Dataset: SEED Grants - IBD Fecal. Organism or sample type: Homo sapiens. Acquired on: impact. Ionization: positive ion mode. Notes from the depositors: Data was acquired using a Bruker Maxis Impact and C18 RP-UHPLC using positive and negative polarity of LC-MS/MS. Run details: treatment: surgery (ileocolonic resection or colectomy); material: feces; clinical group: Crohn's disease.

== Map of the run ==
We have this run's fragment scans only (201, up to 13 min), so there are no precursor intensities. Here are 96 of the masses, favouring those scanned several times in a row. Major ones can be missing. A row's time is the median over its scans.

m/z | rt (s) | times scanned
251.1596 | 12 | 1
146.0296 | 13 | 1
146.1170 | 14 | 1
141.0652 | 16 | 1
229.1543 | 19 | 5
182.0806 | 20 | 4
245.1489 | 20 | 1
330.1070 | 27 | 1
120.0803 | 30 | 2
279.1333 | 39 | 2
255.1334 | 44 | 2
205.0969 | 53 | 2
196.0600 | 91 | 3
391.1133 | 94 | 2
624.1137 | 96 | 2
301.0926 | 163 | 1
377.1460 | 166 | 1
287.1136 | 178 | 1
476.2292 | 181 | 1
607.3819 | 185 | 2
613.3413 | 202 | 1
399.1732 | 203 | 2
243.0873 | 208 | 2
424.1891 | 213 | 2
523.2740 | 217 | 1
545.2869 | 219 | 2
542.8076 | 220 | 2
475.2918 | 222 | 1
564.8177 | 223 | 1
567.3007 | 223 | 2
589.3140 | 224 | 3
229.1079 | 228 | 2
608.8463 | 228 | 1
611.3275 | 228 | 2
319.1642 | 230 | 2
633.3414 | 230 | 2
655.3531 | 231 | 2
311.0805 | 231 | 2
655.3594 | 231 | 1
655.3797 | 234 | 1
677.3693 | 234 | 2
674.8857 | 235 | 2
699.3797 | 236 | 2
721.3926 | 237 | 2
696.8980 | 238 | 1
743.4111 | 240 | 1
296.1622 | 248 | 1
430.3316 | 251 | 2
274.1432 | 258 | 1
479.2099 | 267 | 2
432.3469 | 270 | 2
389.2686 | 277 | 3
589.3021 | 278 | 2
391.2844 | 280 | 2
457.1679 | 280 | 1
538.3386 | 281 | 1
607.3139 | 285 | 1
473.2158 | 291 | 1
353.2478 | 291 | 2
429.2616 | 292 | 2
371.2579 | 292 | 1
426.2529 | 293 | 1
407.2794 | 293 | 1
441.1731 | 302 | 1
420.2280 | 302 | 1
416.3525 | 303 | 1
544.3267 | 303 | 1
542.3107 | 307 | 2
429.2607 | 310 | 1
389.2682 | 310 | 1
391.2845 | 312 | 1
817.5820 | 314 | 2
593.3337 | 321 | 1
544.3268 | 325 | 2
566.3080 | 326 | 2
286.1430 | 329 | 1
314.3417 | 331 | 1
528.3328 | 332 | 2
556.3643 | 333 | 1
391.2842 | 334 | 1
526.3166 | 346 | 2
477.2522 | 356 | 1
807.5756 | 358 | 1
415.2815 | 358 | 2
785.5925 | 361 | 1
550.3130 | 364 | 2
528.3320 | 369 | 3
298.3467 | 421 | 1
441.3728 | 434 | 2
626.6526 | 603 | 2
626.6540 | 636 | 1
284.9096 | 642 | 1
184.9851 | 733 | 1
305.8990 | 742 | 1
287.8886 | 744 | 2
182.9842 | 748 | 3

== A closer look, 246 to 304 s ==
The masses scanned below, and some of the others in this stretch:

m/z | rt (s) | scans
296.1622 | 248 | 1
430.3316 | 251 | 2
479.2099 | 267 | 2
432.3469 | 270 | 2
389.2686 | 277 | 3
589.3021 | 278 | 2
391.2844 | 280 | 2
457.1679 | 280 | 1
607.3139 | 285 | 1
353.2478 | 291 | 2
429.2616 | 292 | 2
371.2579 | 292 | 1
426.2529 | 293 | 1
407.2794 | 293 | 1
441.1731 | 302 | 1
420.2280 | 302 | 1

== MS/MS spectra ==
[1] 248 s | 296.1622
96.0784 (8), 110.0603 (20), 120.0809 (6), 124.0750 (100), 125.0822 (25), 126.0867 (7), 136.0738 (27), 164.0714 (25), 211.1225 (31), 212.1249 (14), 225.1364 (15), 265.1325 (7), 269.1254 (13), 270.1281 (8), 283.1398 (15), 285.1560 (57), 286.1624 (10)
Low-mass fragments fit 120.0809 C8H10N+, 110.0603 C6H8NO+. No confident formula. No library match.

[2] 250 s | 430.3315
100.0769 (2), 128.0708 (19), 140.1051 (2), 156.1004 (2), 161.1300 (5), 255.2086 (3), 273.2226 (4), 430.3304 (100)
Fragment formulas: 255.2086 C19H27+, 156.1004 C8H14NO2+, 128.0708 C6H10NO2+. Likely formula C27H43NO3 ([M+H]+, ion C27H44NO3+). Confidence 0.87. Class: Steroids and steroid derivatives.

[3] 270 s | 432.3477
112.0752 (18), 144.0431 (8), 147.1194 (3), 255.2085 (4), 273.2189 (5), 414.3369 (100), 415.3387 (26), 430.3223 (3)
Losses from the precursor: H2O to 414.3369. Assigned product ions: 414.3369 C27H44NO2+, 112.0752 C6H10NO+. Tentatively CC1CNC2C(C)C3C(CC4C5CCC6CC(O)CCC6(C)C5CCC43C)OC2(O)C1 or a related isomer (C27H45NO3, [M+H]+). Confidence 0.51.
Structure candidates for C27H45NO3 [M+H]+, most likely first: 0.35 CC1CNC2C(C)C3C(CC4C5CCC6CC(O)CCC6(C)C5CCC43C)OC2(O)C1 | 0.06 CC1CNC2(CC1O)OC1CC3C4CCC5CC(O)CCC5(C)C4CCC3(C)C1C2C | 0.03 Peimine, CC1CCC2N(C1)CC1C3CC4C(CC(O)C5CC(O)CCC54C)C3CCC1C2(C)O | 0.56 something else

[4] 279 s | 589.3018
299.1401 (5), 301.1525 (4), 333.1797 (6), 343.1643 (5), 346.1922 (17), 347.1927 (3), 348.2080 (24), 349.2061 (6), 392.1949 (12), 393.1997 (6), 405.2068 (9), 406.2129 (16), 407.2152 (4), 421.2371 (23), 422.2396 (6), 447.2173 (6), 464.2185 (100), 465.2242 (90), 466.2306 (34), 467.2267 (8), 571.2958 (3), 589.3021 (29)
Peaks explained: 466.2306 C26H32N3O5+, 465.2242 C28H33O6+, 392.1949 C23H26N3O3+, 349.2061 C14H29N4O6+, 343.1643 C19H23N2O4+, 333.1797 C18H25N2O4+. Likely formula C33H40N4O6 ([M+H]+, ion C33H41N4O6+). Confidence 0.87.
Structure candidates for C33H40N4O6 [M+H]+, most likely first: 0.13 CC=C1C(=CC2=NC(=Cc3[nH]c(CC4NC(=O)C(CC)=C4C)c(C)c3CCC(=O)O)C(CCC(=O)O)=C2C)NC(=O)C1C (in silico) | 0.87 something else

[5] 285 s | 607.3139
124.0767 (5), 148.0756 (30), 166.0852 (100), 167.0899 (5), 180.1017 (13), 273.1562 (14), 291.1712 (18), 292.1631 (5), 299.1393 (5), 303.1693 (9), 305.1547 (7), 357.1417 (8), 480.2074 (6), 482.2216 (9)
Fragment formulas: 357.1417 C19H21N2O5+, 303.1693 C17H23N2O3+, 292.1631 C15H22N3O3+, 180.1017 C10H14NO2+, 166.0852 C9H12NO2+, 148.0756 C9H10NO+. Likely formula C33H42N4O7 ([M+H]+, ion C33H43N4O7+). Confidence 0.72.

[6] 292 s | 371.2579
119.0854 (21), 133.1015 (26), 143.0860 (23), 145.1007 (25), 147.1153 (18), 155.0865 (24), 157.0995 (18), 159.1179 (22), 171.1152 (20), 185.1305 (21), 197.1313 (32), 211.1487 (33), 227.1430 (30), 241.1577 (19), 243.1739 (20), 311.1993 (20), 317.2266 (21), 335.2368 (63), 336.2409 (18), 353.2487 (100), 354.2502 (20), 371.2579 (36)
Losses from the precursor: 2 H2O to 335.2368, 3 H2O to 317.2266. The ion is C24H35O3+. This scan alone may not settle the call.

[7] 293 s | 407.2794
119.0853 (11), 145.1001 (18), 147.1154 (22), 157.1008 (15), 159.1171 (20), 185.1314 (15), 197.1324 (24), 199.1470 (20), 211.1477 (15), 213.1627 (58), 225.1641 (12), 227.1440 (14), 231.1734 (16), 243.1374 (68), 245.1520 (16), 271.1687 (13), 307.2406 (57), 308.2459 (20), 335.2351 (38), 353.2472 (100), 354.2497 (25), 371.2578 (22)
Fragments: 353.2472 C24H33O2+, 335.2351 C24H31O+, 307.2406 C23H31+, 213.1627 C16H21+. Neutral formula C24H38O5 ([M+H]+); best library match 3-alpha-7-beta-12-keto, SMILES C(C)(CCC(=O)O)C1CCC2C3C(O)CC4CC(O)CCC4(C)C3CC(=O)C12C.

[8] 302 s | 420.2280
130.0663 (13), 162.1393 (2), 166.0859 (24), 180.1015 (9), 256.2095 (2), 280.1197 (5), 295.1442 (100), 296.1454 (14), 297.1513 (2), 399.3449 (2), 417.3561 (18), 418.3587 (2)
Ion formula probably C25H30N3O3+. Confidence 0.61.

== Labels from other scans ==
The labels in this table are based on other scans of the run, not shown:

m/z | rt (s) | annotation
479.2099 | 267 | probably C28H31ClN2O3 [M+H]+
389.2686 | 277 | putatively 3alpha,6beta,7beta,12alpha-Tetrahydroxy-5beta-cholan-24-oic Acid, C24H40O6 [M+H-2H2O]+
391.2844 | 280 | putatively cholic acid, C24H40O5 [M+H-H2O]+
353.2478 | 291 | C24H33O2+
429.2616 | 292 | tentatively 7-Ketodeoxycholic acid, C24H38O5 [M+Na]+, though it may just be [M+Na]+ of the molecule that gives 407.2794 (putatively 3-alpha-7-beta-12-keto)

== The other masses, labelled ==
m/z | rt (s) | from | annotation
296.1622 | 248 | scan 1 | unknown
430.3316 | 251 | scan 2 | probably C27H43NO3 [M+H]+
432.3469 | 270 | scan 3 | tentatively CC1CNC2C(C)C3C(CC4C5CCC6CC(O)CCC6(C)C5CCC43C)OC2(O)C1 or an isomer, C27H45NO3 [M+H]+
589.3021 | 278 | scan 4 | probably C33H40N4O6 [M+H]+
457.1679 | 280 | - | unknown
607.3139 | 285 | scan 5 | probably C33H42N4O7 [M+H]+
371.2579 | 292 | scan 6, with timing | probably [M+H-2H2O]+ of the molecule that gives 407.2794 (putatively 3-alpha-7-beta-12-keto)
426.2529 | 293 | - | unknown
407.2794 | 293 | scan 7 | putatively 3-alpha-7-beta-12-keto, C24H38O5 [M+H]+
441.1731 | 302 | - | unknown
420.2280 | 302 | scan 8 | tentatively C25H30N3O3+

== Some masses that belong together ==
- At 293 s, 2 masses probably come from one molecule, putatively 3-alpha-7-beta-12-keto (C24H38O5): 407.2794 [M+H]+ and 371.2579 [M+H-2H2O]+.